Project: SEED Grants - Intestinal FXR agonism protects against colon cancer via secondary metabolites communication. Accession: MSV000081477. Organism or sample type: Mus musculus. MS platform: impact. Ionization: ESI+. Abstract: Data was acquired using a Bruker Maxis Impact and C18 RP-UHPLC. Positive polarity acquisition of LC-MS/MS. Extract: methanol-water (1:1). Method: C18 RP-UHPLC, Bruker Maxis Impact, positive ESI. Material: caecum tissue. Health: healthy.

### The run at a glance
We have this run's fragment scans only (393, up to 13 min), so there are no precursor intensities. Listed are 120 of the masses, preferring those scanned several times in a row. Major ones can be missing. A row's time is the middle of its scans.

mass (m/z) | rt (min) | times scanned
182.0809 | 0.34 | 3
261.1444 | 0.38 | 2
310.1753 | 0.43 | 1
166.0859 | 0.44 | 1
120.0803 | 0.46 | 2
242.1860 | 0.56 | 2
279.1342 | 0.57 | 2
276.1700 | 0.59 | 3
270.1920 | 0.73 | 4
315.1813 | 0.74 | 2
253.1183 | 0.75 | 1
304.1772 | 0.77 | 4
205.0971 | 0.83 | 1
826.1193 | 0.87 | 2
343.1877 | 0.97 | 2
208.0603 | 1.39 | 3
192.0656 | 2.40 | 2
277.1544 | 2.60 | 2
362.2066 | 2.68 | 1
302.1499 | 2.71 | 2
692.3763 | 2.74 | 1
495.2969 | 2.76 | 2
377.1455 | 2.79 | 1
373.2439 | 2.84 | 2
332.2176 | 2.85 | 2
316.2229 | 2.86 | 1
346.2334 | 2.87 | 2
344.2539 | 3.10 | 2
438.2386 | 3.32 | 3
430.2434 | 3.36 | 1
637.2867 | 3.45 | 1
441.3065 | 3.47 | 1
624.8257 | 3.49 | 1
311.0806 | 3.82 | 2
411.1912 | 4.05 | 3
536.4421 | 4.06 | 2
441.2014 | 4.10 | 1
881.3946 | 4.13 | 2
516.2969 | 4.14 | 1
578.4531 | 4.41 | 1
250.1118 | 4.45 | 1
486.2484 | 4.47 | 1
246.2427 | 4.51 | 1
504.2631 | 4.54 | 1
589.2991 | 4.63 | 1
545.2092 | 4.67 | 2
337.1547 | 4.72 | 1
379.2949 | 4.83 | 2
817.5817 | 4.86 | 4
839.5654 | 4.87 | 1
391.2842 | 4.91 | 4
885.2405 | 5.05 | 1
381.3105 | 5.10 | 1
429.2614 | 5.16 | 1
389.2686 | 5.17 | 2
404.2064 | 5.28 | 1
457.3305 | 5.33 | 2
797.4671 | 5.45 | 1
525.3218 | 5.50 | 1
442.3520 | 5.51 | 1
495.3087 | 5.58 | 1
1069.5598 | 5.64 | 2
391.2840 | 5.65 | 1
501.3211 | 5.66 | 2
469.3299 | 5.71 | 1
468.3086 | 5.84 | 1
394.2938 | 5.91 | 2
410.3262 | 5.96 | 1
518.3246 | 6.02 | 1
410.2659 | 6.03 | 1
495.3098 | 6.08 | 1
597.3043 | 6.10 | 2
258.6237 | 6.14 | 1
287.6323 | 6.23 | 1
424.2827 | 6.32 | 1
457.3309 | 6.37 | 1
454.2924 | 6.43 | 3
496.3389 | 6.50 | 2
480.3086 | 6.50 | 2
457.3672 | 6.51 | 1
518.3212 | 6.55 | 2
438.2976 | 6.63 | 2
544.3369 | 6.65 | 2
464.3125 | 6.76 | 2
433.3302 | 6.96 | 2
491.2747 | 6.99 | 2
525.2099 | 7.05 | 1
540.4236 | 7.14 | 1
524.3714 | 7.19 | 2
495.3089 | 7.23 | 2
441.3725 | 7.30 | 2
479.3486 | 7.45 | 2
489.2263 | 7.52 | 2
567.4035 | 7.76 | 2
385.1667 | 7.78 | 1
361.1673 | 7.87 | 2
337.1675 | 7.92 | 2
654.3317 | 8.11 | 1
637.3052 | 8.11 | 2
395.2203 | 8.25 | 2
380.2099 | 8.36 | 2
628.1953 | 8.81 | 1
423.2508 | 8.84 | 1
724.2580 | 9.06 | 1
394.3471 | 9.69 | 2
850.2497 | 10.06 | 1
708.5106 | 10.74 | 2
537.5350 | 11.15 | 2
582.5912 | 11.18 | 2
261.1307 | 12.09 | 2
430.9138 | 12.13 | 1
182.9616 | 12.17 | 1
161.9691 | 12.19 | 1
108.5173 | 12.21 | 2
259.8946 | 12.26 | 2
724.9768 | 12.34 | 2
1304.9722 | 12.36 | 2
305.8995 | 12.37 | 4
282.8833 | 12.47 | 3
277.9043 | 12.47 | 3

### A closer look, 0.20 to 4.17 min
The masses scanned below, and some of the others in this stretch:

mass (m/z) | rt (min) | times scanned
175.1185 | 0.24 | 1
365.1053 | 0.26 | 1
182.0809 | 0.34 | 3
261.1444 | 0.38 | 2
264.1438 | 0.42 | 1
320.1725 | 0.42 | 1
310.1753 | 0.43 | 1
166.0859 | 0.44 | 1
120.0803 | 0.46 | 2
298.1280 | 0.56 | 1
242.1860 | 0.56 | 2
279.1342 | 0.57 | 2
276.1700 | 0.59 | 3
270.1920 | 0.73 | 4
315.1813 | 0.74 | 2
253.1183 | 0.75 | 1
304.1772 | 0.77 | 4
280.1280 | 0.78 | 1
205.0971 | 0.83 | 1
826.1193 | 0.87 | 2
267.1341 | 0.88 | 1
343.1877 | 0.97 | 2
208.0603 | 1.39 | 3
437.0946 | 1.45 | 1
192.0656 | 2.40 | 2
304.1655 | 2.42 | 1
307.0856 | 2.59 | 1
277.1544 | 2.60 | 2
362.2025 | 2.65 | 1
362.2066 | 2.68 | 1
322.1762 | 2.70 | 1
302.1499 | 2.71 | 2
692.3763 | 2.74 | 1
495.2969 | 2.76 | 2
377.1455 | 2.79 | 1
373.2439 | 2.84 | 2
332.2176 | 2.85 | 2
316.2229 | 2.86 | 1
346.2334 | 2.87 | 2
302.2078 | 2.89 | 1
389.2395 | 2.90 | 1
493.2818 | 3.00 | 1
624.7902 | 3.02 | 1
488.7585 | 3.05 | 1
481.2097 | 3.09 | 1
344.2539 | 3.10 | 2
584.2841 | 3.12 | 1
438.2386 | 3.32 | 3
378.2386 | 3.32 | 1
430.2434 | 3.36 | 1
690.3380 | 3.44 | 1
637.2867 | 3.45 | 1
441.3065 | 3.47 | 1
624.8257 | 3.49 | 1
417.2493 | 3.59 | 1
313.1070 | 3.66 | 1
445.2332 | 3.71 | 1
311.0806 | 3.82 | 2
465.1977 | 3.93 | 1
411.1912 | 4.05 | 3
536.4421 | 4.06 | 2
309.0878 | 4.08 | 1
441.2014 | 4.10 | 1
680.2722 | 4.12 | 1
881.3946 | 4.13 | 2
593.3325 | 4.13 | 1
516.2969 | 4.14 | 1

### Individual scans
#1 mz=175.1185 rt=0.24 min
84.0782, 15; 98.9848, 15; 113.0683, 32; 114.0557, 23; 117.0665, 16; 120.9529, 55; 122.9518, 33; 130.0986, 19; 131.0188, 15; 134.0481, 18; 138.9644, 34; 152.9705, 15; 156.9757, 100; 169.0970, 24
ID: Ion formula probably C6H15N4O2+. A better scan would help confirm this. Some main peaks are unassigned, so the spectrum may be mixed.

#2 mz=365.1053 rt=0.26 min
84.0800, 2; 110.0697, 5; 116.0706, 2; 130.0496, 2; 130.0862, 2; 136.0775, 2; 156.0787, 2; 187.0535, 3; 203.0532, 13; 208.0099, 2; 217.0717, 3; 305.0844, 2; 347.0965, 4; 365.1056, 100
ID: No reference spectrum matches. No confident formula. Mass differences fit C2H4O2 to 305.0844, C6H10O5 to 203.0532. By mass alone: 130.0862 C6H12NO2+, 130.0496 C5H8NO3+, 116.0706 C5H10NO2+, 84.0800 C5H10N+.

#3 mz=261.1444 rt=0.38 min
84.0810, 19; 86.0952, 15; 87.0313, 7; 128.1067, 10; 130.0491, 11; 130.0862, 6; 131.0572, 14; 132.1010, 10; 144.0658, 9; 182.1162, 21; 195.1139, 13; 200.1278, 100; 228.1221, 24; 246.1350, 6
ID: Ion formula probably C11H21N2O5+.
Annotated peaks: 84.0810: C5H10N+ | 128.1067: C7H14NO+ | 130.0491: C5H8NO3+ | 130.0862: C6H12NO2+ | 132.1010: C6H14NO2+ | 144.0658: C6H10NO3+ | 182.1162: C10H16NO2+ | 200.1278: C10H18NO3+

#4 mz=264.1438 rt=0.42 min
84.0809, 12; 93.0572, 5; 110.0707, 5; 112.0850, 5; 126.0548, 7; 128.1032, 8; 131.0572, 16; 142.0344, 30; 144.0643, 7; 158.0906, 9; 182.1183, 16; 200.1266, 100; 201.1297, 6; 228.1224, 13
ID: Composition C11H22NO6+; not identified further.

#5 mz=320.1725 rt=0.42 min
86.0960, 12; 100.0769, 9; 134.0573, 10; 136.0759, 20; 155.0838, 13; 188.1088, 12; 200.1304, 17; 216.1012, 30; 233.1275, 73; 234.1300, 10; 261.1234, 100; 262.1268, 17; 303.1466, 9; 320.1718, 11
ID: Tentatively N=C(N)NCCCC1NC(=O)C(Cc2ccc(O)cc2)NC1=O or a related isomer (C15H21N5O3, [M+H]+).
Annotated peaks: 86.0960: C5H12N+ | 136.0759: C8H10NO+ | 200.1304: C13H16N2+• | 216.1012: C13H14NO2+ | 233.1275: C13H17N2O2+ | 261.1234: C14H17N2O3+ | 320.1718: C15H22N5O3+ precursor

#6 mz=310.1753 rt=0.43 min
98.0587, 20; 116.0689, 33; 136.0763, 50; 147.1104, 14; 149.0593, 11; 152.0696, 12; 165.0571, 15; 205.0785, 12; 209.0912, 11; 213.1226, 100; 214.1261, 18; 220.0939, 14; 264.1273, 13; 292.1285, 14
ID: C15H24N3O4+; most likely C15H23N3O4 as [M+H]+. No structure assigned. A better scan would help confirm this.
Structure candidates for C15H23N3O4 [M+H]+, most likely first: Pro-Pro-Pro, O=C(O)C1CCCN1C(=O)C1CCCN1C(=O)C1CCCN1 (0.29) | none of these (0.71)
Annotated peaks: 136.0763: C8H10NO+ | 149.0593: C9H9O2+ | 152.0696: C8H10NO2+ | 165.0571: C12H7N+• | 209.0912: C10H13N2O3+ | 213.1226: C10H17N2O3+

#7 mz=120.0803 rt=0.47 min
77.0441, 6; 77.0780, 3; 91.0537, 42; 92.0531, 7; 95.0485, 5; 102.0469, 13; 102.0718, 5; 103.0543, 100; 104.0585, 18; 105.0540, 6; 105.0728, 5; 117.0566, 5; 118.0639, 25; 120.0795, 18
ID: Composition C8H10N+; not identified further. A better scan would help confirm this.
Annotated peaks: 91.0537: C7H7+ | 102.0469: C8H6+• | 103.0543: C8H7+ | 120.0795: C8H10N+ precursor

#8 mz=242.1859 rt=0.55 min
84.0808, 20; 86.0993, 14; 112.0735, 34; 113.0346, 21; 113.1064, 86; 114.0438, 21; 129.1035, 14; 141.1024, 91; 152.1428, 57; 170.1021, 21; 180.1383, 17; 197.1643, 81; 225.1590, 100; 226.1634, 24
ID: C12H24N3O2+; most likely C12H23N3O2 as [M+H]+. No structure assigned.
Structure candidates for C12H23N3O2 [M+H]+, most likely first: 3-(4-aminobutyl)-6-(2-methylpropyl)piperazine-2,5-dione, CC(C)CC1NC(=O)C(CCCCN)NC1=O (0.25) | 3-(4-aminobutyl)-6-[(2S)-butan-2-yl]piperazine-2,5-dione, CCC(C)C1NC(=O)C(CCCCN)NC1=O (in silico) (0.06) | none of these (0.69)
Annotated peaks: 84.0808: C5H10N+ | 113.0346: C4H5N2O2+ | 113.1064: C6H13N2+ | 141.1024: C7H13N2O+ | 152.1428: C10H18N+ | 180.1383: C11H18NO+ | 197.1643: C11H21N2O+ | 225.1590: C12H21N2O2+

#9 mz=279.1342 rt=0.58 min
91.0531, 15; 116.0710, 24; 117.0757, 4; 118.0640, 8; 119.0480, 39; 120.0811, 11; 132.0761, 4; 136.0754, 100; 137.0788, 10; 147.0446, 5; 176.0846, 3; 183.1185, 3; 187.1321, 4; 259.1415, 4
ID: C14H19N2O4+; most likely C14H18N2O4 as [M+H]+. No structure assigned. Likely class: Carboxylic acids and derivatives. A better scan would help confirm this.
Annotated peaks: 91.0531: C7H7+ | 116.0710: C5H10NO2+ | 118.0640: C8H8N+ | 119.0480: C8H7O+ | 120.0811: C8H10N+ | 136.0754: C8H10NO+ | 147.0446: C9H7O2+

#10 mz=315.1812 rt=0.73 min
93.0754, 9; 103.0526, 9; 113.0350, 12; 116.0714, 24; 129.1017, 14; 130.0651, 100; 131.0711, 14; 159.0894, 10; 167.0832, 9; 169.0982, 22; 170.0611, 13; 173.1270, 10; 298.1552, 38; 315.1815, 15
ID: C17H23N4O2+; most likely C17H22N4O2 as [M+H]+. No structure assigned.
Annotated peaks: 113.0350: C4H5N2O2+ | 129.1017: C6H13N2O+ | 130.0651: C9H8N+ | 298.1552: C17H20N3O2+ | 315.1815: C17H23N4O2+ precursor

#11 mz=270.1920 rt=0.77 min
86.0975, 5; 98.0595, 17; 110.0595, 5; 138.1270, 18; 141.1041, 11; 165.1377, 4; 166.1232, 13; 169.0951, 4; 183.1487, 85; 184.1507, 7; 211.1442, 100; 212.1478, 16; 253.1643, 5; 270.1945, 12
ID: C12H24N5O2+; most likely C12H23N5O2 as [M+H]+. No structure assigned.
Structure candidates for C12H23N5O2 [M+H]+, most likely first: cyclo(L-Leu-Arg), CC(C)CC1NC(=O)C(CCCNC(=N)N)NC1=O (0.44) | CCC(C)C1NC(=O)C(CCCNC(=N)N)NC1=O (in silico) (0.07) | none of these (0.49)
Annotated peaks: 98.0595: C5H8NO+ | 110.0595: C6H8NO+ | 138.1270: C9H16N+ | 166.1232: C10H16NO+ | 183.1487: C10H19N2O+ | 211.1442: C11H19N2O2+ | 253.1643: C12H21N4O2+ | 270.1945: C12H24N5O2+ precursor

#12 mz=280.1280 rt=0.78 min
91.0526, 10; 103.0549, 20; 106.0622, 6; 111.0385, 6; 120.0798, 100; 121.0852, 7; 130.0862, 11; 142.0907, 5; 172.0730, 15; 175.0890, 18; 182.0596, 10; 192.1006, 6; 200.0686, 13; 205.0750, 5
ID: Tentatively asparaginyl-phenylalanine, NC(=O)CC(N)C(=O)NC(Cc1ccccc1)C(=O)O or a related isomer (C13H17N3O4, [M+H]+). A better scan would help confirm this.
Structure candidates for C13H17N3O4 [M+H]+, most likely first: asparaginyl-phenylalanine, NC(=O)CC(N)C(=O)NC(Cc1ccccc1)C(=O)O (0.25) | none of these (0.75)
Annotated peaks: 103.0549: C8H7+ | 120.0798: C8H10N+ | 130.0862: C6H12NO2+ | 182.0596: C12H8NO+ | 192.1006: C11H14NO2+

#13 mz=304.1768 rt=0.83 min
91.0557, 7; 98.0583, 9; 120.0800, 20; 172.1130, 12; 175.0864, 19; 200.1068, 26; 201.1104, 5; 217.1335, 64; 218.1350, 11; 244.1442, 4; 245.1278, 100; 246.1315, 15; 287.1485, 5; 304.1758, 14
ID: [M+H]+ of C15H21N5O2; probably N=C(N)NCCCC1NC(=O)C(Cc2ccccc2)NC1=O or a near isomer. Likely class: Carboxylic acids and derivatives.
Annotated peaks: 120.0800: C8H10N+ | 175.0864: C10H11N2O+ | 200.1068: C13H14NO+ | 217.1335: C13H17N2O+ | 245.1278: C14H17N2O2+ | 287.1485: C15H19N4O2+ | 304.1758: C15H22N5O2+ precursor

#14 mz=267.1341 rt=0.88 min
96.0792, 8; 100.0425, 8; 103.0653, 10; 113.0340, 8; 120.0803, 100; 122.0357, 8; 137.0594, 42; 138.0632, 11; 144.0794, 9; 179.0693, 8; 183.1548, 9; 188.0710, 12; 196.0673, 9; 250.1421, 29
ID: C13H19N2O4+; most likely C13H18N2O4 as [M+H]+. No structure assigned. A better scan would help confirm this.
Annotated peaks: 113.0340: C4H5N2O2+ | 120.0803: C8H10N+ | 137.0594: C8H9O2+ | 179.0693: C10H11O3+ | 188.0710: C11H10NO2+

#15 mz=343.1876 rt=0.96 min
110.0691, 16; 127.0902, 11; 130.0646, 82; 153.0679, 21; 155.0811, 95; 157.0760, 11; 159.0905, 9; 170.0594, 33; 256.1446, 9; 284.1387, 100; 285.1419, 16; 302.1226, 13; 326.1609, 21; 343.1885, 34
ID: Tentatively NC(N)=NCCCC1NC(=O)C(Cc2c[nH]c3ccccc23)NC1=O or a related isomer (C17H22N6O2, [M+H]+). Likely class: Indoles and derivatives.
Annotated peaks: 130.0646: C9H8N+ | 155.0811: C7H11N2O2+ | 157.0760: C10H9N2+ | 159.0905: C10H11N2+ | 170.0594: C11H8NO+ | 256.1446: C15H18N3O+ | 284.1387: C16H18N3O2+ | 326.1609: C17H20N5O2+ | 343.1885: C17H23N6O2+ precursor

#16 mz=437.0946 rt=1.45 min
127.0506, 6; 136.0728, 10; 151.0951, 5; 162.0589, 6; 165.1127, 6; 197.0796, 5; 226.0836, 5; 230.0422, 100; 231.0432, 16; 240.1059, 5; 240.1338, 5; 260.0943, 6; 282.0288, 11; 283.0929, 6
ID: C20H18N2NaO8+; most likely C10H9NO4 as [2M+Na]+. No structure assigned. Likely class: Indoles and derivatives. Another ion of the same compound would help confirm this.
Annotated peaks: 136.0728: C6H11NNaO+ | 197.0796: C10H13O4+ | 226.0836: C12H13NNaO2+ | 230.0422: C10H9NNaO4+

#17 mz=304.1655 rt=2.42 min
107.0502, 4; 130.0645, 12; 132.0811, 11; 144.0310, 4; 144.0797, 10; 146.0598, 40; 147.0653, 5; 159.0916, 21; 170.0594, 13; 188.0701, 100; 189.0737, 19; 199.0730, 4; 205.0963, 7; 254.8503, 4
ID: Tentatively Val-trp, CC(C)C(N)C(=O)NC(Cc1c[nH]c2ccccc12)C(=O)O or a related isomer (C16H21N3O3, [M+H]+). Likely class: Carboxylic acids and derivatives.
Annotated peaks: 130.0645: C9H8N+ | 132.0811: C9H10N+ | 144.0797: C10H10N+ | 146.0598: C9H8NO+ | 159.0916: C10H11N2+ | 170.0594: C11H8NO+ | 188.0701: C11H10NO2+ | 205.0963: C11H13N2O2+

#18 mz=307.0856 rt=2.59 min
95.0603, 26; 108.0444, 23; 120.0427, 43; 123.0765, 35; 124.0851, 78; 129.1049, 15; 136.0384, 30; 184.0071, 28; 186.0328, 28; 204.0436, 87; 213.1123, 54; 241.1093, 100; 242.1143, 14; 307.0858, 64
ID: C13H15N4O3S+; most likely C13H14N4O3S as [M+H]+. No structure assigned. Likely class: Benzene and substituted derivatives.
Structure candidates for C13H14N4O3S [M+H]+, most likely first: Cc1cc(C)nc(NS(=O)(=O)c2ccc(NC=O)cc2)n1 (0.48) | C=Nc1ccc(S(=O)(=O)Nc2nc(C)cc(C)n2)cc1O (in silico) (0.04) | none of these (0.48)
Annotated peaks: 95.0603: C5H7N2+ | 108.0444: C6H6NO+ | 120.0427: C5H4N4+• | 136.0384: C7H6NO2+ | 186.0328: C6H8N3O2S+ | 204.0436: C6H10N3O3S+ | 213.1123: C12H13N4+ | 307.0858: C13H15N4O3S+ precursor

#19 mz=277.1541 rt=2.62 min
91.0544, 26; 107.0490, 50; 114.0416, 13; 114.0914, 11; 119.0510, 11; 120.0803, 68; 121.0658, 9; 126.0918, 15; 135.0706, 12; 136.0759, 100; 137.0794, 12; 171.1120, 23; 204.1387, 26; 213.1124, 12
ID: Tentatively Cyclo(Tyr-Leu), CC(C)CC1NC(=O)C(Cc2ccc(O)cc2)NC1=O or a related isomer (C15H20N2O3, [M+H]+). Likely class: Carboxylic acids and derivatives.
Structure candidates for C15H20N2O3 [M+H]+, most likely first: Cyclo(Tyr-Leu), CC(C)CC1NC(=O)C(Cc2ccc(O)cc2)NC1=O (0.47) | CCC(C)C1NC(=O)C(Cc2ccc(O)cc2)NC1=O (0.07) | none of these (0.46)
Annotated peaks: 91.0544: C7H7+ | 107.0490: C7H7O+ | 114.0914: C6H12NO+ | 120.0803: C8H10N+ | 126.0918: C7H12NO+ | 136.0759: C8H10NO+ | 171.1120: C8H15N2O2+ | 204.1387: C13H18NO+

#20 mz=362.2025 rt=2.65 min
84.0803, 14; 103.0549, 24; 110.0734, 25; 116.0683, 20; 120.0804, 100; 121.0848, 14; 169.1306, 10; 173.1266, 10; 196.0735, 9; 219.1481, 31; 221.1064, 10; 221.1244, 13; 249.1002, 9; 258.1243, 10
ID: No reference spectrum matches. No confident formula. By mass alone: 120.0804 C8H10N+, 84.0803 C5H10N+. Possible markers: 120.0804 (phenylalanine immonium).

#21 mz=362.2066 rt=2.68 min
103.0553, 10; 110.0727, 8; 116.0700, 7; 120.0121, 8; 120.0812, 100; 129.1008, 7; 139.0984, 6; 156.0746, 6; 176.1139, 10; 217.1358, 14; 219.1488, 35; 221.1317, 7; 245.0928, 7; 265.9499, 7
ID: Ion formula probably C19H28N3O4+.
Structure candidates for C19H27N3O4 [M+H]+, most likely first: Phe-Val-Pro, CC(C)C(NC(=O)C(N)Cc1ccccc1)C(=O)N1CCCC1C(=O)O (0.21) | Val-Phe-Pro, CC(C)C(N)C(=O)NC(Cc1ccccc1)C(=O)N1CCCC1C(=O)O (0.13) | none of these (0.66)
Annotated peaks: 116.0700: C5H10NO2+ | 120.0812: C8H10N+ | 219.1488: C13H19N2O+ | 221.1317: C17H17+

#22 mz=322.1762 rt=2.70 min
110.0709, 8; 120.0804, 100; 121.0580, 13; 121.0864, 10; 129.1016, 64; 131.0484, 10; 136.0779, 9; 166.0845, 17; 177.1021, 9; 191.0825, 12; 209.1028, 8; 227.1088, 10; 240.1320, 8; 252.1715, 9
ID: C16H24N3O4+; most likely C16H23N3O4 as [M+H]+. No structure assigned.
Structure candidates for C16H23N3O4 [M+H]+, most likely first: Val-Gly-Phe, CC(C)C(N)C(=O)NCC(=O)NC(Cc1ccccc1)C(=O)O (0.07) | CCC(NC(=O)C(C)N)C(=O)NC(Cc1ccccc1)C(=O)O (in silico) (0.04) | none of these (0.89)
Annotated peaks: 110.0709: C5H8N3+ | 120.0804: C8H10N+ | 129.1016: C6H13N2O+ | 131.0484: C9H7O+ | 177.1021: C10H13N2O+

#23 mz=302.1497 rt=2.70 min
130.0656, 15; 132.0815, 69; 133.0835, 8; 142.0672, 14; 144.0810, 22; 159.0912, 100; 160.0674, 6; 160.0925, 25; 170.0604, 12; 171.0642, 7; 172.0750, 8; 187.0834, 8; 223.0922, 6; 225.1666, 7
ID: C16H20N3O3+; most likely C16H19N3O3 as [M+H]+. No structure assigned. A better scan would help confirm this.
Structure candidates for C16H19N3O3 [M+H]+, most likely first: trp-pro, NC(Cc1c[nH]c2ccccc12)C(=O)N1CCCC1C(=O)O (0.17) | COC(=O)C1(NC(=O)C(N)Cc2c[nH]c3ccccc23)CC1 (0.03) | NC(Cc1cc2ccccc2[nH]1)C(=O)N1CCCC1C(=O)O (0.03) | none of these (0.77)
Annotated peaks: 130.0656: C9H8N+ | 132.0815: C9H10N+ | 144.0810: C10H10N+ | 159.0912: C10H11N2+ | 170.0604: C11H8NO+ | 172.0750: C11H10NO+

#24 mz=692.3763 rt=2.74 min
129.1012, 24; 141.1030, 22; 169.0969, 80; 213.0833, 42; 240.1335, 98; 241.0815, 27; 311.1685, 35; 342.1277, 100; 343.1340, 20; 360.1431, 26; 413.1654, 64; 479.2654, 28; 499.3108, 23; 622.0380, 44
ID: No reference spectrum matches. No confident formula. By mass alone: 169.0969 C8H13N2O2+.

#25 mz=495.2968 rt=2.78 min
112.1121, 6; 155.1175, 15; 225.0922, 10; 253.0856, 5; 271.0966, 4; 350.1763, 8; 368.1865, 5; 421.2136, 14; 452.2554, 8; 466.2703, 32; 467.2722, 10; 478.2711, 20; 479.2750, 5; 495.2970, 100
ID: C28H39N4O4+; most likely C28H38N4O4 as [M+H]+. No structure assigned. Likely class: Macrolactams.
Structure candidates for C28H38N4O4 [M+H]+, most likely first: O=C1CC2NCCCNCCCCN(CCCN1)C(=O)CCc1ccc(O)c(c1)Oc1ccc2cc1 (in silico) (0.17) | none of these (0.83)
Annotated peaks: 112.1121: C7H14N+ | 155.1175: C8H15N2O+ | 253.0856: C16H13O3+ | 350.1763: C25H22N2+• | 368.1865: C25H24N2O+• | 466.2703: C27H36N3O4+ | 495.2970: C28H39N4O4+ precursor

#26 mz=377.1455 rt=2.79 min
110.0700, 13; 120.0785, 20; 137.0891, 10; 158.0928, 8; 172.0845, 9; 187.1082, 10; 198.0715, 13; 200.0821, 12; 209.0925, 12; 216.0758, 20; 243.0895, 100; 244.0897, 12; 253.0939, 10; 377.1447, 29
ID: Composition C17H21N4O6+; not identified further.

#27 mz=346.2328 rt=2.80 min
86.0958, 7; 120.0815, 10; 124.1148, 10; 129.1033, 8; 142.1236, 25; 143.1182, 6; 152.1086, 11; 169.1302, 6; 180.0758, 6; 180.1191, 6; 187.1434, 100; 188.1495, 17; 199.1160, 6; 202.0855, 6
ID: Ion formula probably C16H32N3O5+.
Structure candidates for C16H31N3O5 [M+H]+, most likely first: Thr-Ile-Ile, CCC(C)C(NC(=O)C(NC(=O)C(N)C(C)O)C(C)CC)C(=O)O (0.16) | Thr-Leu-Ile, CCC(C)C(NC(=O)C(CC(C)C)NC(=O)C(N)C(C)O)C(=O)O (0.10) | Thr-Leu-Leu, CC(C)CC(NC(=O)C(CC(C)C)NC(=O)C(N)C(C)O)C(=O)O (0.07) | Thr-Ile-Leu, CCC(C)C(NC(=O)C(N)C(C)O)C(=O)NC(CC(C)C)C(=O)O (0.06) | none of these (0.61)
Annotated peaks: 86.0958: C5H12N+ | 120.0815: C8H10N+ | 143.1182: C7H15N2O+ | 180.0758: C8H10N3O2+ | 187.1434: C9H19N2O2+

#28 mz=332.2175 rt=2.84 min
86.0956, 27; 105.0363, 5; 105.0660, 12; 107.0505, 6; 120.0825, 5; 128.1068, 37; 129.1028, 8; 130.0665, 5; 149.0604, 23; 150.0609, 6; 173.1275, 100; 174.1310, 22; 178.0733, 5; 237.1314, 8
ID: Ion formula probably C15H30N3O5+.
Structure candidates for C15H29N3O5 [M+H]+, most likely first: Ser-Leu-Leu, CC(C)CC(NC(=O)C(CC(C)C)NC(=O)C(N)CO)C(=O)O (0.23) | Ser-Ile-Ile, CCC(C)C(NC(=O)C(NC(=O)C(N)CO)C(C)CC)C(=O)O (0.09) | Ser-Ile-Leu, CCC(C)C(NC(=O)C(N)CO)C(=O)NC(CC(C)C)C(=O)O (0.07) | Thr-Val-Ile, CCC(C)C(NC(=O)C(NC(=O)C(N)C(C)O)C(C)C)C(=O)O (0.04) | Ser-Leu-Ile, CCC(C)C(NC(=O)C(CC(C)C)NC(=O)C(N)CO)C(=O)O (0.04) | none of these (0.53)
Annotated peaks: 86.0956: C5H12N+ | 105.0660: C3H9N2O2+ | 128.1068: C7H14NO+ | 129.1028: C6H13N2O+ | 173.1275: C8H17N2O2+

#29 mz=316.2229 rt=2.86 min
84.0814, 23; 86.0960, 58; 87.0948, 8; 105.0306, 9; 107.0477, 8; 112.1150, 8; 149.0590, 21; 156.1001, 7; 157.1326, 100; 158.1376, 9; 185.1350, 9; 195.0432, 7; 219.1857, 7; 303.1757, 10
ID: Ion formula probably C15H30N3O4+.
Structure candidates for C15H29N3O4 [M+H]+, most likely first: Ala-Ile-Ile, CCC(C)C(NC(=O)C(NC(=O)C(C)N)C(C)CC)C(=O)O (0.15) | Ile-Ala-Ile, CCC(C)C(N)C(=O)NC(C)C(=O)NC(C(=O)O)C(C)CC (0.09) | Leu-Ala-Leu, CC(C)CC(N)C(=O)NC(C)C(=O)NC(CC(C)C)C(=O)O (0.05) | Ala-Leu-Ile, CCC(C)C(NC(=O)C(CC(C)C)NC(=O)C(C)N)C(=O)O (0.05) | Ala-Ile-Leu, CCC(C)C(NC(=O)C(C)N)C(=O)NC(CC(C)C)C(=O)O (0.04) | none of these (0.62)
Annotated peaks: 84.0814: C5H10N+ | 86.0960: C5H12N+ | 149.0590: C9H9O2+ | 157.1326: C8H17N2O+ | 219.1857: C14H23N2+

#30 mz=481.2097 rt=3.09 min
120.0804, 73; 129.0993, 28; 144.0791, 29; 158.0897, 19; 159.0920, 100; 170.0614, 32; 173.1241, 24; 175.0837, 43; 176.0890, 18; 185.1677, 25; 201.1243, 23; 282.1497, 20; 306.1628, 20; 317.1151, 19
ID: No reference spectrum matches. No confident formula. By mass alone: 120.0804 C8H10N+. Possible markers: 120.0804 (phenylalanine immonium).

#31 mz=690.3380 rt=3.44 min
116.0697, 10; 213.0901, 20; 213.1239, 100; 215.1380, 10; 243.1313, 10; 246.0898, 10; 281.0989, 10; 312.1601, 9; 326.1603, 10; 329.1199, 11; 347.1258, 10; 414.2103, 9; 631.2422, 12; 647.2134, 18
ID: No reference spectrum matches. No confident formula. By mass alone: 116.0697 C5H10NO2+.

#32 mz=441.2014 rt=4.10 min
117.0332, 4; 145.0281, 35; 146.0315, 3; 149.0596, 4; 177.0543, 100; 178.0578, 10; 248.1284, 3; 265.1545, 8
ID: Level 2: Diferuloyl putrescine | C24H28N2O6 | [M+H]+ | COc1cc(C=CC(=O)NCCCCNC(=O)C=Cc2ccc(O)c(OC)c2)ccc1O. (Phenols).
Annotated peaks: 117.0332: C8H5O+ | 145.0281: C9H5O2+ | 149.0596: C9H9O2+ (piece *C=Cc1ccc(O)c(OC)c1) | 177.0543: C10H9O3+ feruloyl acylium | 248.1284: C14H18NO3+ (piece *CCCCNC(=O)C=Cc1ccc(O)c(OC)c1) | 265.1545: C14H21N2O3+ (piece *NCCCCNC(=O)C=Cc1ccc(O)c(OC)c1)

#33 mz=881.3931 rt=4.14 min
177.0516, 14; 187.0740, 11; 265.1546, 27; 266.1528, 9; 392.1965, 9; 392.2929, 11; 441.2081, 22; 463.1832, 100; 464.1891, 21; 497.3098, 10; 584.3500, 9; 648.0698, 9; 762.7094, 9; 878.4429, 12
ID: Comes out with scan 32, and together they fit one molecule, C24H28N2O6, as [M+H]+ there and [2M+H]+ here. That would make the ion C48H57N4O12+.
Annotated peaks: 265.1546: C14H21N2O3+ | 266.1528: C18H20NO+ | 392.1965: C23H26N3O3+ | 392.2929: C27H38NO+ | 584.3500: C41H46NO2+

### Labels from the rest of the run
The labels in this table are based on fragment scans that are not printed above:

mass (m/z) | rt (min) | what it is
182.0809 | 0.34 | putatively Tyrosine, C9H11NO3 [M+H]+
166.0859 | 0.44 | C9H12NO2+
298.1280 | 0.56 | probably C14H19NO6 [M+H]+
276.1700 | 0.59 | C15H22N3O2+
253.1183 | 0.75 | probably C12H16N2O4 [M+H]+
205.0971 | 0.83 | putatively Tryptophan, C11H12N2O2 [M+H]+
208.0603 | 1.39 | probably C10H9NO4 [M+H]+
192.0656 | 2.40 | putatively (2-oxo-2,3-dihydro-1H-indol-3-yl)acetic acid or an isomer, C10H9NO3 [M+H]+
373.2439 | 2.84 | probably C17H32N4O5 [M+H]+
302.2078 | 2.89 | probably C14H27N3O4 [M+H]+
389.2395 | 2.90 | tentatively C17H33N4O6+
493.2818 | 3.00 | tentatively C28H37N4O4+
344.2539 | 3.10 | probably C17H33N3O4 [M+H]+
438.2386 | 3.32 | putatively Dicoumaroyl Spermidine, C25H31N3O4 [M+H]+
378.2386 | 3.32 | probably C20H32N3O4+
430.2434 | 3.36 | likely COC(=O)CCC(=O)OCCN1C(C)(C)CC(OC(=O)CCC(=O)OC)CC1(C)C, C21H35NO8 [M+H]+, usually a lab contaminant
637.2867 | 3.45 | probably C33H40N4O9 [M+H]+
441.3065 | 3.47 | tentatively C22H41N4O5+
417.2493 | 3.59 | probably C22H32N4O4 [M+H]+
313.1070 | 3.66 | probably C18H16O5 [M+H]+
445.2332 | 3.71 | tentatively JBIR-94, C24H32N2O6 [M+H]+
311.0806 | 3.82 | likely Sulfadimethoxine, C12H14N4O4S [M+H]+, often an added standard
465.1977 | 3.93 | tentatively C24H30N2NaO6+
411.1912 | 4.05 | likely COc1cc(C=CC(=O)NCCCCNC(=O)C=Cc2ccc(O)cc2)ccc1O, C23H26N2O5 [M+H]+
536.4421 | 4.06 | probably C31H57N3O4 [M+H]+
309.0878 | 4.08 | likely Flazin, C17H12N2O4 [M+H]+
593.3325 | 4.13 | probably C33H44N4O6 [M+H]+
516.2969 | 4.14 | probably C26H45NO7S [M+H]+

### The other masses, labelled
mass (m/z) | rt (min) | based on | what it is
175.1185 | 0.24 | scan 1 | tentatively C6H15N4O2+ (the spectrum may be mixed)
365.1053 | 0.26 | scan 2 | no label
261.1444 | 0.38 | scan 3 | tentatively C11H21N2O5+
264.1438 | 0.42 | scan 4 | probably C11H22NO6+
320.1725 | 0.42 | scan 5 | tentatively N=C(N)NCCCC1NC(=O)C(Cc2ccc(O)cc2)NC1=O or an isomer, C15H21N5O3 [M+H]+
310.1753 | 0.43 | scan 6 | probably C15H23N3O4 [M+H]+
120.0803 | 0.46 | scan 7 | probably C8H10N+
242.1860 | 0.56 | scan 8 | probably C12H23N3O2 [M+H]+
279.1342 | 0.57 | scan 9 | probably C14H18N2O4 [M+H]+
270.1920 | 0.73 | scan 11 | probably C12H23N5O2 [M+H]+
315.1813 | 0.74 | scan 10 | probably C17H22N4O2 [M+H]+
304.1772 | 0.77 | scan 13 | likely N=C(N)NCCCC1NC(=O)C(Cc2ccccc2)NC1=O or an isomer, C15H21N5O2 [M+H]+
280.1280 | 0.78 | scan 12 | tentatively asparaginyl-phenylalanine or an isomer, C13H17N3O4 [M+H]+
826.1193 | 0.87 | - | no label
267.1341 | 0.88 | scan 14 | probably C13H18N2O4 [M+H]+
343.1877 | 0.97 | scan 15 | tentatively NC(N)=NCCCC1NC(=O)C(Cc2c[nH]c3ccccc23)NC1=O or an isomer, C17H22N6O2 [M+H]+
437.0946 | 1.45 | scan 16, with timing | probably [2M+Na]+ of the molecule that gives 208.0603 (C10H9NO4)
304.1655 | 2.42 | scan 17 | tentatively Val-trp or an isomer, C16H21N3O3 [M+H]+
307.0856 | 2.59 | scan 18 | probably C13H14N4O3S [M+H]+
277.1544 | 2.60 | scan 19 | tentatively Cyclo(Tyr-Leu) or an isomer, C15H20N2O3 [M+H]+
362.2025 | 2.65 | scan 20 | no label
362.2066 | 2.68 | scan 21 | tentatively C19H28N3O4+
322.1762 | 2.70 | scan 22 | probably C16H23N3O4 [M+H]+
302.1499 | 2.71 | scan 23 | probably C16H19N3O3 [M+H]+
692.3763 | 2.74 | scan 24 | no label
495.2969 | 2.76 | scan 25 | probably C28H38N4O4 [M+H]+
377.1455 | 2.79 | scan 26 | probably C17H21N4O6+
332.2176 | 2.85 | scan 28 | tentatively C15H30N3O5+
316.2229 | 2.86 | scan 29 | tentatively C15H30N3O4+
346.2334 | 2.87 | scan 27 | tentatively C16H32N3O5+
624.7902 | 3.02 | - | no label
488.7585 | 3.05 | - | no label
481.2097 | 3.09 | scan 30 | no label
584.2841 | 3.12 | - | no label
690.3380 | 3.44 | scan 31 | no label
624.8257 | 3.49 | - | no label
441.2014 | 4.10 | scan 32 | putatively Diferuloyl putrescine, C24H28N2O6 [M+H]+
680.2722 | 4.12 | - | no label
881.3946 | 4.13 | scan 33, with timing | probably [2M+H]+ of the molecule that gives 441.2014 (putatively Diferuloyl putrescine)

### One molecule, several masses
- At 1.39 min, 2 masses probably come from one molecule, C10H9NO4: 208.0603 [M+H]+ and 437.0946 [2M+Na]+.
- At 4.10 min, 2 masses probably come from one molecule, putatively Diferuloyl putrescine (C24H28N2O6): 441.2014 [M+H]+ and 881.3946 [2M+H]+.